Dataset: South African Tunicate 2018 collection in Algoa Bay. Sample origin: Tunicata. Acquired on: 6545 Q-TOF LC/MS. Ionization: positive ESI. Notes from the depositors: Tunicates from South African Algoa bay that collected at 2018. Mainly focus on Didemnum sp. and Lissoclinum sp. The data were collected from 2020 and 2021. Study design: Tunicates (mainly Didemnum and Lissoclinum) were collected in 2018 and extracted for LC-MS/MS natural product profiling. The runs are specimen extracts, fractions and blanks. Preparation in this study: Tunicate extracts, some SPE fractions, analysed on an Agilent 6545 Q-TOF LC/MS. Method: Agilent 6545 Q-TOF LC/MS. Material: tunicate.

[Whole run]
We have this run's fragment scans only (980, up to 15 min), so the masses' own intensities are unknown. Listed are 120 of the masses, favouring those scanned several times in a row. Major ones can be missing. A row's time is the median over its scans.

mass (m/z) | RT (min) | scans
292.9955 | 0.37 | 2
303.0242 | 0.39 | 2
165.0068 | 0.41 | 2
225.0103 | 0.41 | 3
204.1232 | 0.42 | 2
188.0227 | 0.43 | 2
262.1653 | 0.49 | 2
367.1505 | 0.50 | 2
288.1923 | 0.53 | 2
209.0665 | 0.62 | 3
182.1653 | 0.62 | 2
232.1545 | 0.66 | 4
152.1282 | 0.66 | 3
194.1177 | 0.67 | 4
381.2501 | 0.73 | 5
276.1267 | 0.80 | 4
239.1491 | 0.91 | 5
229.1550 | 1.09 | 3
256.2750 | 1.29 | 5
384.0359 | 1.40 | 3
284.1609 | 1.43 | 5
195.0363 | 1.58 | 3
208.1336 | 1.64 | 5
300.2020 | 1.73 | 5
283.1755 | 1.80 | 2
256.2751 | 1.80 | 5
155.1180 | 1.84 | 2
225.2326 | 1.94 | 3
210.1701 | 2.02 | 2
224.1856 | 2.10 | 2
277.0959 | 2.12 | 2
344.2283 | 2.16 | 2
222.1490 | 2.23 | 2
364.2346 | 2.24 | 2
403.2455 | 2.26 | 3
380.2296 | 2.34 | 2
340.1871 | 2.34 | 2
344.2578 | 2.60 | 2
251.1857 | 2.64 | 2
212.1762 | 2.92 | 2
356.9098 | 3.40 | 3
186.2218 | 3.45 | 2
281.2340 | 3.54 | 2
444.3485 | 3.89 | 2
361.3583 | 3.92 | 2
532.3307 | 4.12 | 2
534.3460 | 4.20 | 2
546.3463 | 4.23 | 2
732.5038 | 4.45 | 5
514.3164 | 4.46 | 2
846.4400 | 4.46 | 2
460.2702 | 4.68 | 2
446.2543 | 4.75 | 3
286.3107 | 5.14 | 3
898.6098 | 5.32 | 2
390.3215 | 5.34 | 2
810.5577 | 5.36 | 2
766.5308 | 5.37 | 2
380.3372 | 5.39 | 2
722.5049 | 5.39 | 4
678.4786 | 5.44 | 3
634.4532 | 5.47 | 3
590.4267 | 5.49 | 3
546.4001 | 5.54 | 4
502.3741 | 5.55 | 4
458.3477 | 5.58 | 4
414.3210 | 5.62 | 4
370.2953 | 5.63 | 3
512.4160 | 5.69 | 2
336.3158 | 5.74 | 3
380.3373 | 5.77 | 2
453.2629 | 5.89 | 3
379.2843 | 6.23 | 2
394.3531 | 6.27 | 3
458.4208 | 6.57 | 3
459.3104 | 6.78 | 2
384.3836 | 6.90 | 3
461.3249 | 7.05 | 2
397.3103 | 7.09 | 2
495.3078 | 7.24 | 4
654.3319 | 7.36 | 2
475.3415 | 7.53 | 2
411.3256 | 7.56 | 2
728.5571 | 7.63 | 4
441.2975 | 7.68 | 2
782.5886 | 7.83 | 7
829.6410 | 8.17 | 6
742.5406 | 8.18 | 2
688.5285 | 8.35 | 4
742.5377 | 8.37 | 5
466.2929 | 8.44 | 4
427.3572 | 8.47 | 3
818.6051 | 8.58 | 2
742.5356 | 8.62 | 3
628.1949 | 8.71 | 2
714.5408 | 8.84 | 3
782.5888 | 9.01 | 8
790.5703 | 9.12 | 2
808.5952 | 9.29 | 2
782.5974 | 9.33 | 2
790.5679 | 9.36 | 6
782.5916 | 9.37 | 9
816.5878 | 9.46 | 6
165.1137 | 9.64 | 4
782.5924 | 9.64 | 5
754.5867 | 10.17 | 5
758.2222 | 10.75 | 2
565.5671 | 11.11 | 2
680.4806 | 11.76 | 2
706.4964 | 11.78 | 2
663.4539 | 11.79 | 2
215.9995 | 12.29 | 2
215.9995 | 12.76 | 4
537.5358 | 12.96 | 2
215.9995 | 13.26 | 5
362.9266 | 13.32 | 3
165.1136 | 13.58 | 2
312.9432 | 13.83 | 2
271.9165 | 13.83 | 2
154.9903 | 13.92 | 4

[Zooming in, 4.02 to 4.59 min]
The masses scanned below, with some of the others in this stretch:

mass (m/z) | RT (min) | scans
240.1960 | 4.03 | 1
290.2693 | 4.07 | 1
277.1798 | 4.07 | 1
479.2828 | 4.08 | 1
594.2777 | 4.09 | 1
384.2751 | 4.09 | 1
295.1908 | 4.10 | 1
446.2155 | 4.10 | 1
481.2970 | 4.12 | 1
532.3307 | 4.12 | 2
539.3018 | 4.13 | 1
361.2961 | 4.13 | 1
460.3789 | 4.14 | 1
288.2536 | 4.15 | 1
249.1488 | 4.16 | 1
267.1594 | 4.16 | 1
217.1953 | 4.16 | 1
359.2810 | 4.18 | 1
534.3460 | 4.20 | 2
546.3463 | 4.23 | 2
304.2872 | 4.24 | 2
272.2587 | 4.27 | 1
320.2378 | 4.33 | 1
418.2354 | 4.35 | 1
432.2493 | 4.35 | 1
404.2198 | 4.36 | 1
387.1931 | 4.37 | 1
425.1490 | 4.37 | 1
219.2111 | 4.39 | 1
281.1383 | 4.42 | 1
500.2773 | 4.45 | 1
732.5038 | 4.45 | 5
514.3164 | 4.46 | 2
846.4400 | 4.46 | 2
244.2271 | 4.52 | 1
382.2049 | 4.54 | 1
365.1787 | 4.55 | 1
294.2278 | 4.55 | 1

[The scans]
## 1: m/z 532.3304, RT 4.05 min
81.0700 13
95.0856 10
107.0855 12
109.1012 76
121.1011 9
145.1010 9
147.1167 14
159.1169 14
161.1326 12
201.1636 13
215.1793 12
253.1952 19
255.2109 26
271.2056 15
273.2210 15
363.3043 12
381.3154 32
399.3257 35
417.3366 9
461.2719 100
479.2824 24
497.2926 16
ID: Ion C27H50NO7S+, likely [M+NH4]+ of C27H46O7S; structure open. Estimated probability 0.98.
Peak assignments: 81.0700 = C6H9+; 95.0856 = C7H11+; 107.0855 = C8H11+; 109.1012 = C8H13+; 121.1011 = C9H13+; 145.1010 = C11H13+; 147.1167 = C11H15+; 159.1169 = C12H15+; 161.1326 = C12H17+; 201.1636 = C15H21+; 215.1793 = C16H23+; 253.1952 = C19H25+; 255.2109 = C19H27+; 271.2056 = C19H27O+; 273.2210 = C19H29O+; 461.2719 = C27H41O4S+; 479.2824 = C27H43O5S+; 497.2926 = C27H45O6S+

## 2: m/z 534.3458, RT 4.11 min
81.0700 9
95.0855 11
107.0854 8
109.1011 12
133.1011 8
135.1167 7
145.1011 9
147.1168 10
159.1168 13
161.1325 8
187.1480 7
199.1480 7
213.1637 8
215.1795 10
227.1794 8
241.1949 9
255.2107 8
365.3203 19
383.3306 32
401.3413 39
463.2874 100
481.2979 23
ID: Ion C27H52NO7S+, likely [M+NH4]+ of C27H48O7S; structure open. Estimated probability 0.98. Class: Steroids and steroid derivatives.
Peak assignments: 81.0700 = C6H9+; 95.0855 = C7H11+; 107.0854 = C8H11+; 109.1011 = C8H13+; 133.1011 = C10H13+; 135.1167 = C10H15+; 145.1011 = C11H13+; 147.1168 = C11H15+; 159.1168 = C12H15+; 161.1325 = C12H17+; 187.1480 = C14H19+; 199.1480 = C15H19+; 213.1637 = C16H21+; 215.1795 = C16H23+; 227.1794 = C17H23+; 241.1949 = C18H25+; 255.2107 = C19H27+; 463.2874 = C27H43O4S+; 481.2979 = C27H45O5S+
Chance of each structure for C27H48O7S [M+NH4]+: CC(CCCC(C)C1CCC2C3C(O)CC4CC(O)CCC4(C)C3CC(O)C12C)COS(=O)(=O)O (in silico), p=13%; none of these, p=87%

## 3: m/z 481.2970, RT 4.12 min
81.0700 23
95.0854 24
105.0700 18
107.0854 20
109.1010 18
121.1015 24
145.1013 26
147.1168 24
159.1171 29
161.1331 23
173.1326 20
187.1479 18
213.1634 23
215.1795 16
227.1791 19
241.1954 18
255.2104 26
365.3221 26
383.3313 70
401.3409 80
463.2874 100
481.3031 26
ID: Composition C27H45O5S+; not identified further. Estimated probability 0.97. Class: Steroids and steroid derivatives.
Peak assignments: 81.0700 = C6H9+; 95.0854 = C7H11+; 105.0700 = C8H9+; 107.0854 = C8H11+; 109.1010 = C8H13+; 121.1015 = C9H13+; 145.1013 = C11H13+; 147.1168 = C11H15+; 159.1171 = C12H15+; 161.1331 = C12H17+; 173.1326 = C13H17+; 187.1479 = C14H19+; 213.1634 = C16H21+; 215.1795 = C16H23+; 227.1791 = C17H23+; 241.1954 = C18H25+; 255.2104 = C19H27+; 365.3221 = C24H45S+; 383.3313 = C27H43O+; 401.3409 = C27H45O2+; 463.2874 = C27H43O4S+; 481.3031 = C27H45O5S+ precursor

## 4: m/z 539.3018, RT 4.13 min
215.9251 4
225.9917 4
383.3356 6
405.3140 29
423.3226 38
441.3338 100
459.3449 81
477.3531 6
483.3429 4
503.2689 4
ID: Elutes with scan 2, and together they fit one molecule, C27H48O7S, as [M+NH4]+ there and [M+Na]+ here. So this ion is probably C27H48NaO7S+.
Peak assignments: 383.3356 = C24H47OS+; 405.3140 = C24H46NaOS+; 441.3338 = C27H46NaO3+; 459.3449 = C27H48NaO4+

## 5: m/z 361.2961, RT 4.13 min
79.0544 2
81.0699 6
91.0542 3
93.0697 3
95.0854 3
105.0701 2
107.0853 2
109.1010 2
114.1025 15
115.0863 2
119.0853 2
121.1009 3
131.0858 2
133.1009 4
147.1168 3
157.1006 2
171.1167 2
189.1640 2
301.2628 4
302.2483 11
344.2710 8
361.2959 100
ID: Ion C21H37N4O+, likely [M+H]+ of C21H36N4O; structure open. Estimated probability 0.83.
Peak assignments: 79.0544 = C6H7+; 81.0699 = C6H9+; 91.0542 = C7H7+; 93.0697 = C7H9+; 95.0854 = C7H11+; 105.0701 = C8H9+; 107.0853 = C8H11+; 109.1010 = C8H13+; 114.1025 = C5H12N3+; 115.0863 = C5H11N2O+; 119.0853 = C9H11+; 121.1009 = C9H13+; 131.0858 = C10H11+; 133.1009 = C10H13+; 147.1168 = C11H15+; 157.1006 = C12H13+; 171.1167 = C13H15+; 189.1640 = C14H21+; 301.2628 = C20H33N2+; 302.2483 = C20H32NO+; 344.2710 = C21H34N3O+; 361.2959 = C21H37N4O+ precursor

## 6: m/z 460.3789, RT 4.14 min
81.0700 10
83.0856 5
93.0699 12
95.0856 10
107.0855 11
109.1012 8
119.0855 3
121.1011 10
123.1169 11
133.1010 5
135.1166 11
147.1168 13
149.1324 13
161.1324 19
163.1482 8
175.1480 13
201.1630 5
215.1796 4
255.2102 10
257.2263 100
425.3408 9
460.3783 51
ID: Best ion formula, uncertain: C29H50NO3+. Estimated probability 0.78.
Peak assignments: 81.0700 = C6H9+; 83.0856 = C6H11+; 93.0699 = C7H9+; 95.0856 = C7H11+; 107.0855 = C8H11+; 109.1012 = C8H13+; 121.1011 = C9H13+; 123.1169 = C9H15+; 133.1010 = C10H13+; 135.1166 = C10H15+; 147.1168 = C11H15+; 149.1324 = C11H17+; 161.1324 = C12H17+; 163.1482 = C12H19+; 175.1480 = C13H19+; 201.1630 = C15H21+; 255.2102 = C19H27+; 257.2263 = C19H29+; 425.3408 = C29H45O2+; 460.3783 = C29H50NO3+ precursor

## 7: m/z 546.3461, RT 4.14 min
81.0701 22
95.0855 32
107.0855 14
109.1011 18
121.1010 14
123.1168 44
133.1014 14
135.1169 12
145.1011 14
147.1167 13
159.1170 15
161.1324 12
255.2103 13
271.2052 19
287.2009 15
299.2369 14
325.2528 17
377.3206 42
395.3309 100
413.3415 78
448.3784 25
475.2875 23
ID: Composition C28H52NO7S+; not identified further. Estimated probability 1.00. Class: Steroids and steroid derivatives.
Peak assignments: 81.0701 = C6H9+; 95.0855 = C7H11+; 107.0855 = C8H11+; 109.1011 = C8H13+; 121.1010 = C9H13+; 123.1168 = C9H15+; 133.1014 = C10H13+; 135.1169 = C10H15+; 145.1011 = C11H13+; 147.1167 = C11H15+; 159.1170 = C12H15+; 161.1324 = C12H17+; 255.2103 = C19H27+; 271.2052 = C19H27O+; 287.2009 = C19H27O2+; 299.2369 = C21H31O+; 448.3784 = C28H50NO3+; 475.2875 = C28H43O4S+

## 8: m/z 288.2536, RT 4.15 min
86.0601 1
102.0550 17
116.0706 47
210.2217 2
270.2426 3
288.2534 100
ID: [M+H]+ of C16H33NO3; a weak lead is 2-(dodecylamino)-3-hydroxybutanoic acid, CCCCCCCCCCCCNC(C(=O)O)C(C)O or something close to it. Estimated probability 0.59.
Peak assignments: 102.0550 = C4H8NO2+; 116.0706 = C5H10NO2+; 270.2426 = C16H32NO2+; 288.2534 = C16H34NO3+ precursor

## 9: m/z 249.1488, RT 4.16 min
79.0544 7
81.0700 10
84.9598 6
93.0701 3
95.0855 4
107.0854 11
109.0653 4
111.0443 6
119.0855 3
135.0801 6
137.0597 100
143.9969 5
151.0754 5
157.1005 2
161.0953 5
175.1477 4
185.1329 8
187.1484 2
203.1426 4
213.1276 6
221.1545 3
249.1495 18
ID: Ion C15H21O3+, likely [M+H]+ of C15H20O3; structure open. Estimated probability 0.77.
Peak assignments: 79.0544 = C6H7+; 81.0700 = C6H9+; 107.0854 = C8H11+; 109.0653 = C7H9O+; 111.0443 = C6H7O2+; 135.0801 = C9H11O+; 137.0597 = C8H9O2+; 151.0754 = C9H11O2+; 161.0953 = C11H13O+; 175.1477 = C13H19+; 185.1329 = C14H17+; 213.1276 = C15H17O+; 249.1495 = C15H21O3+ precursor

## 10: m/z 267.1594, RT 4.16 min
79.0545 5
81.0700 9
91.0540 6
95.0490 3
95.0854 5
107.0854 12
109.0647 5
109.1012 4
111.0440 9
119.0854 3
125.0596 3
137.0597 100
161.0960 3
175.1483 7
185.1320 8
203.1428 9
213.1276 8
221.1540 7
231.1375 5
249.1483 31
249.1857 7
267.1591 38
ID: Composition C15H23O4+; not identified further. Estimated probability 1.00.
Peak assignments: 79.0545 = C6H7+; 81.0700 = C6H9+; 91.0540 = C7H7+; 95.0854 = C7H11+; 107.0854 = C8H11+; 109.0647 = C7H9O+; 111.0440 = C6H7O2+; 137.0597 = C8H9O2+; 175.1483 = C13H19+; 185.1320 = C14H17+; 203.1428 = C14H19O+; 213.1276 = C15H17O+; 221.1540 = C14H21O2+; 231.1375 = C15H19O2+; 249.1483 = C15H21O3+; 267.1591 = C15H23O4+ precursor

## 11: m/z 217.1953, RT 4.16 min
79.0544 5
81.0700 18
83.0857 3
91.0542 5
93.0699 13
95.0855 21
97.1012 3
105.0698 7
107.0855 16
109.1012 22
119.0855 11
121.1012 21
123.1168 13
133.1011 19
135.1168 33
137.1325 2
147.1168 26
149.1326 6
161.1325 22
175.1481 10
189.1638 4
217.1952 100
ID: Composition C16H25+; not identified further. Estimated probability 1.00.
Peak assignments: 79.0544 = C6H7+; 81.0700 = C6H9+; 83.0857 = C6H11+; 91.0542 = C7H7+; 93.0699 = C7H9+; 95.0855 = C7H11+; 97.1012 = C7H13+; 105.0698 = C8H9+; 107.0855 = C8H11+; 109.1012 = C8H13+; 119.0855 = C9H11+; 121.1012 = C9H13+; 123.1168 = C9H15+; 133.1011 = C10H13+; 135.1168 = C10H15+; 137.1325 = C10H17+; 147.1168 = C11H15+; 149.1326 = C11H17+; 161.1325 = C12H17+; 175.1481 = C13H19+; 189.1638 = C14H21+; 217.1952 = C16H25+ precursor

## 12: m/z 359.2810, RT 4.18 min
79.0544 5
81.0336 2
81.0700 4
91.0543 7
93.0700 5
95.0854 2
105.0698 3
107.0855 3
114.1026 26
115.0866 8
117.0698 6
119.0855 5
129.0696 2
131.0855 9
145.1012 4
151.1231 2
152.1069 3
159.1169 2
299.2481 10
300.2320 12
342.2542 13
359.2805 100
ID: Ion C21H35N4O+, likely [M+H]+ of C21H34N4O; structure open. Estimated probability 0.77.
Peak assignments: 79.0544 = C6H7+; 81.0336 = C5H5O+; 81.0700 = C6H9+; 91.0543 = C7H7+; 93.0700 = C7H9+; 95.0854 = C7H11+; 105.0698 = C8H9+; 107.0855 = C8H11+; 114.1026 = C5H12N3+; 115.0866 = C5H11N2O+; 117.0698 = C9H9+; 119.0855 = C9H11+; 129.0696 = C10H9+; 131.0855 = C10H11+; 145.1012 = C11H13+; 151.1231 = C9H15N2+; 152.1069 = C9H14NO+; 159.1169 = C12H15+; 299.2481 = C20H31N2+; 300.2320 = C20H30NO+; 342.2542 = C21H32N3O+; 359.2805 = C21H35N4O+ precursor

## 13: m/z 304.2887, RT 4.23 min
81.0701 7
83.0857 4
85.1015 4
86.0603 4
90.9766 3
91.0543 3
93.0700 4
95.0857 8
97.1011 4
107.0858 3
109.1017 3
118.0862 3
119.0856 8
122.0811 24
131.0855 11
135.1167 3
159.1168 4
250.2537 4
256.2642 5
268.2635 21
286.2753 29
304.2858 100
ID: Fragments with one fitting formula: 97.1011 C7H13+, 95.0857 C7H11+, 93.0700 C7H9+, 91.0543 C7H7+, 86.0603 C4H8NO+, 85.1015 C6H13+, 83.0857 C6H11+, 81.0701 C6H9+.

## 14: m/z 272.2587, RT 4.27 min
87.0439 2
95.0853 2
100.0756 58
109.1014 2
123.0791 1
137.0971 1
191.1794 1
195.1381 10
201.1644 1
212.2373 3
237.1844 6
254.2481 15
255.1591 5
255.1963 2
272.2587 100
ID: Ion C16H34NO2+, likely [M+H]+ of C16H33NO2; structure open. Estimated probability 0.85.
Peak assignments: 100.0756 = C5H10NO+; 212.2373 = C14H30N+; 254.2481 = C16H32NO+; 272.2587 = C16H34NO2+ precursor

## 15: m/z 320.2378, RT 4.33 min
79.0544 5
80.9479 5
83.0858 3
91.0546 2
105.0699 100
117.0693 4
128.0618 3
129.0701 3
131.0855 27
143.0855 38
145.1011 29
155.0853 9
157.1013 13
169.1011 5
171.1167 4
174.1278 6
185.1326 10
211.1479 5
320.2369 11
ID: Best ion formula, uncertain: C23H30N+. Estimated probability 0.84.
Peak assignments: 79.0544 = C6H7+; 105.0699 = C8H9+; 131.0855 = C10H11+; 143.0855 = C11H11+; 145.1011 = C11H13+; 155.0853 = C12H11+; 157.1013 = C12H13+; 169.1011 = C13H13+; 171.1167 = C13H15+; 174.1278 = C12H16N+; 185.1326 = C14H17+; 211.1479 = C16H19+; 320.2369 = C23H30N+ precursor

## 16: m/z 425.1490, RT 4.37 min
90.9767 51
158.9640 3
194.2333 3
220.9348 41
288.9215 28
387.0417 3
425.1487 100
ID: Best ion formula, uncertain: C21H26KN2O5+. Another ion of the same compound would help confirm this. Much of the strong signal is not assigned to this ion.

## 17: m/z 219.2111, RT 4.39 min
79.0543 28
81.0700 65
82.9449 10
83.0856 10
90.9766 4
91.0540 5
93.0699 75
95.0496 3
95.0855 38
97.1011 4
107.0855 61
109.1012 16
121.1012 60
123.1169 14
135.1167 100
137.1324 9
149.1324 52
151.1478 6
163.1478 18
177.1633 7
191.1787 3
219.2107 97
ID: Composition C16H27+; not identified further. Estimated probability 0.99.
Peak assignments: 79.0543 = C6H7+; 81.0700 = C6H9+; 83.0856 = C6H11+; 91.0540 = C7H7+; 93.0699 = C7H9+; 95.0855 = C7H11+; 97.1011 = C7H13+; 107.0855 = C8H11+; 109.1012 = C8H13+; 121.1012 = C9H13+; 123.1169 = C9H15+; 135.1167 = C10H15+; 137.1324 = C10H17+; 149.1324 = C11H17+; 151.1478 = C11H19+; 163.1478 = C12H19+; 177.1633 = C13H21+; 219.2107 = C16H27+ precursor

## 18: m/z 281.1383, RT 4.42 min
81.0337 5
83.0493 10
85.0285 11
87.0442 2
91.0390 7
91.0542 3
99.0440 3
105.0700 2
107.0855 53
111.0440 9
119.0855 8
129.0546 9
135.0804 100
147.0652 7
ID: Composition C15H21O5+; not identified further. Estimated probability 0.99.
Peak assignments: 81.0337 = C5H5O+; 83.0493 = C5H7O+; 85.0285 = C4H5O2+; 91.0390 = C3H7O3+; 107.0855 = C8H11+; 111.0440 = C6H7O2+; 119.0855 = C9H11+; 129.0546 = C6H9O3+; 135.0804 = C9H11O+; 147.0652 = C6H11O4+
Chance of each structure for C15H22O6 [M+H-H2O]+: Cc1ccc(C2OC(CO)C(O)C(C(O)CO)O2)cc1C, p=9%; Cc1ccc(C2OCC(O)C(C(O)C(O)CO)O2)c(C)c1, p=5%; none of these, p=86%

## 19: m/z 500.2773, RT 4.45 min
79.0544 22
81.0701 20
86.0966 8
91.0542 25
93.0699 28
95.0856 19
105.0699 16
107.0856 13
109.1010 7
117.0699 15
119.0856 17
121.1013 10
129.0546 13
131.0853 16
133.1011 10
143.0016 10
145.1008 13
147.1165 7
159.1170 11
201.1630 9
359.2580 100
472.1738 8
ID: Level 3: LPE 20:5 | C25H42NO7P | [M+H]+. Double-bond position and branching are not determined.
Peak assignments: 79.0544 = C6H7+; 81.0701 = C6H9+; 91.0542 = C7H7+; 93.0699 = C7H9+; 95.0856 = C7H11+; 105.0699 = C8H9+; 107.0856 = C8H11+; 109.1010 = C8H13+; 117.0699 = C9H9+; 119.0856 = C9H11+; 121.1013 = C9H13+; 129.0546 = C6H9O3+; 131.0853 = C10H11+; 133.1011 = C10H13+; 145.1008 = C11H13+; 147.1165 = C11H15+; 159.1170 = C12H15+; 201.1630 = C15H21+; 359.2580 = C23H35O3+

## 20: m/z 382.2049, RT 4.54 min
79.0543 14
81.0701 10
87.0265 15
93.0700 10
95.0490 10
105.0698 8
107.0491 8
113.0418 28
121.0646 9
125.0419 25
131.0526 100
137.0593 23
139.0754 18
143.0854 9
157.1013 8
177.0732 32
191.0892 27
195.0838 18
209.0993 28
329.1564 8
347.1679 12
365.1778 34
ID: Best ion formula, uncertain: C20H32NO4S+. Estimated probability 0.85.
Peak assignments: 79.0543 = C6H7+; 81.0701 = C6H9+; 87.0265 = C4H7S+; 93.0700 = C7H9+; 95.0490 = C6H7O+; 105.0698 = C8H9+; 107.0491 = C7H7O+; 113.0418 = C6H9S+; 121.0646 = C8H9O+; 125.0419 = C7H9S+; 131.0526 = C6H11OS+; 137.0593 = C8H9O2+; 139.0754 = C8H11O2+; 143.0854 = C11H11+; 157.1013 = C12H13+; 177.0732 = C11H13S+; 191.0892 = C12H15S+; 195.0838 = C11H15OS+; 209.0993 = C12H17OS+; 329.1564 = C20H25O2S+; 347.1679 = C20H27O3S+; 365.1778 = C20H29O4S+

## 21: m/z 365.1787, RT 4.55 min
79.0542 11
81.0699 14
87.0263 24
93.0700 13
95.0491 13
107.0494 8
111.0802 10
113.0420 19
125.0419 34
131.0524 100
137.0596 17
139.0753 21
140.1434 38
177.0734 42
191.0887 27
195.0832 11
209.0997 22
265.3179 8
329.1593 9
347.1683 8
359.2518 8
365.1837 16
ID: Best ion formula, uncertain: C20H29O4S+. Another ion of the same compound would help confirm this. Estimated probability 0.84.
Peak assignments: 79.0542 = C6H7+; 81.0699 = C6H9+; 87.0263 = C4H7S+; 93.0700 = C7H9+; 95.0491 = C6H7O+; 107.0494 = C7H7O+; 111.0802 = C7H11O+; 113.0420 = C6H9S+; 125.0419 = C7H9S+; 131.0524 = C6H11OS+; 137.0596 = C8H9O2+; 139.0753 = C8H11O2+; 177.0734 = C11H13S+; 191.0887 = C12H15S+; 195.0832 = C11H15OS+; 209.0997 = C12H17OS+; 347.1683 = C20H27O3S+

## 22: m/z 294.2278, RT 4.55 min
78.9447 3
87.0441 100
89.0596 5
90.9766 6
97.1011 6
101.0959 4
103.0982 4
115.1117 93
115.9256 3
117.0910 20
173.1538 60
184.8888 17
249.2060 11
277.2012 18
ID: Ion C14H32NO5+, likely [M+NH4]+ of C14H28O5; structure open. Estimated probability 0.97.
Peak assignments: 87.0441 = C4H7O2+; 89.0596 = C4H9O2+; 97.1011 = C7H13+; 101.0959 = C6H13O+; 115.1117 = C7H15O+; 117.0910 = C6H13O2+; 173.1538 = C10H21O2+; 249.2060 = C13H29O4+; 277.2012 = C14H29O5+
Chance of each structure for C14H28O5 [M+NH4]+: 2-[2-(2-butoxypropoxy)propoxy]propyl formate, CCCCOC(C)COC(C)COC(C)COC=O, p=9%; CCCCOCC(C)OCC(C)OCC(C)OC=O (in silico), p=7%; CCCCOCCCOCCCOCCCOC=O (in silico), p=3%; 2-[2-(2-butan-2-yloxypropoxy)propoxy]propyl formate, CCC(C)OC(C)COC(C)COC(C)COC=O, p=3%; none of these, p=78%

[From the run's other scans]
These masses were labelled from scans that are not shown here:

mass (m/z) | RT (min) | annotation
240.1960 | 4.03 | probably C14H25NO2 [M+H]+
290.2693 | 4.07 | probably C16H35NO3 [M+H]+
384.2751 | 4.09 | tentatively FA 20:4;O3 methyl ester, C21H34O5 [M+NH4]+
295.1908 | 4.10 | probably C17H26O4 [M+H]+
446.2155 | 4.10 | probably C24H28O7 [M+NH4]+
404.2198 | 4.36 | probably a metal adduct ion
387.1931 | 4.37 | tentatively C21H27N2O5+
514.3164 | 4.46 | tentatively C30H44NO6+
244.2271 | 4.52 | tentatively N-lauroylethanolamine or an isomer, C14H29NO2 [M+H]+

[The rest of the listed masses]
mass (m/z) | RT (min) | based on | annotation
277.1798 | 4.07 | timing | probably [M+H-H2O]+ of the molecule that gives 295.1908 (C17H26O4)
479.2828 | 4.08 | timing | probably [M+H-2H2O]+ of the molecule that gives 532.3307 (C27H46O7S)
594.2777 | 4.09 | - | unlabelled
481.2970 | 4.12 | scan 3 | C27H45O5S+
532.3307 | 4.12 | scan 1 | probably C27H46O7S [M+NH4]+
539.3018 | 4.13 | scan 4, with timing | probably [M+Na]+ of the molecule that gives 534.3460 (C27H48O7S)
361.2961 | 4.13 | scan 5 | probably C21H36N4O [M+H]+
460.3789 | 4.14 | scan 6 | tentatively C29H50NO3+
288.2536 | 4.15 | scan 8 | tentatively 2-(dodecylamino)-3-hydroxybutanoic acid or an isomer, C16H33NO3 [M+H]+
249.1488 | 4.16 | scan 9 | probably C15H20O3 [M+H]+
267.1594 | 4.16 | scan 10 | C15H23O4+
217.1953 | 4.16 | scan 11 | C16H25+
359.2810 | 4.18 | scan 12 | probably C21H34N4O [M+H]+
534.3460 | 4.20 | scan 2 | probably C27H48O7S [M+NH4]+
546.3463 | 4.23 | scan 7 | C28H52NO7S+
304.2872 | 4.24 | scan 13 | unlabelled
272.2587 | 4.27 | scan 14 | probably C16H33NO2 [M+H]+
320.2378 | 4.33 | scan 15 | tentatively C23H30N+
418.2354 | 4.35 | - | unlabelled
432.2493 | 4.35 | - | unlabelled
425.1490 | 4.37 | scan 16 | tentatively C21H26KN2O5+ (the spectrum may be mixed)
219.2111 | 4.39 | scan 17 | C16H27+
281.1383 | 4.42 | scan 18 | C15H21O5+
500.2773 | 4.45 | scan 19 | LPE 20:5, C25H42NO7P [M+H]+
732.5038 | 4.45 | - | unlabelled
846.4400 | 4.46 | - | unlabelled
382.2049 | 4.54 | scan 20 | tentatively C20H32NO4S+
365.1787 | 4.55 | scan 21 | tentatively C20H29O4S+
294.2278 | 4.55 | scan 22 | probably C14H28O5 [M+NH4]+

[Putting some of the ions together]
- At 4.10 min, 2 masses probably come from one molecule, C17H26O4: 295.1908 [M+H]+ and 277.1798 [M+H-H2O]+.
- At 4.12 min, 2 masses probably come from one molecule, C27H46O7S: 532.3307 [M+NH4]+ and 479.2828 [M+H-2H2O]+.
- At 4.20 min, 2 masses probably come from one molecule, C27H48O7S: 534.3460 [M+NH4]+ and 539.3018 [M+Na]+.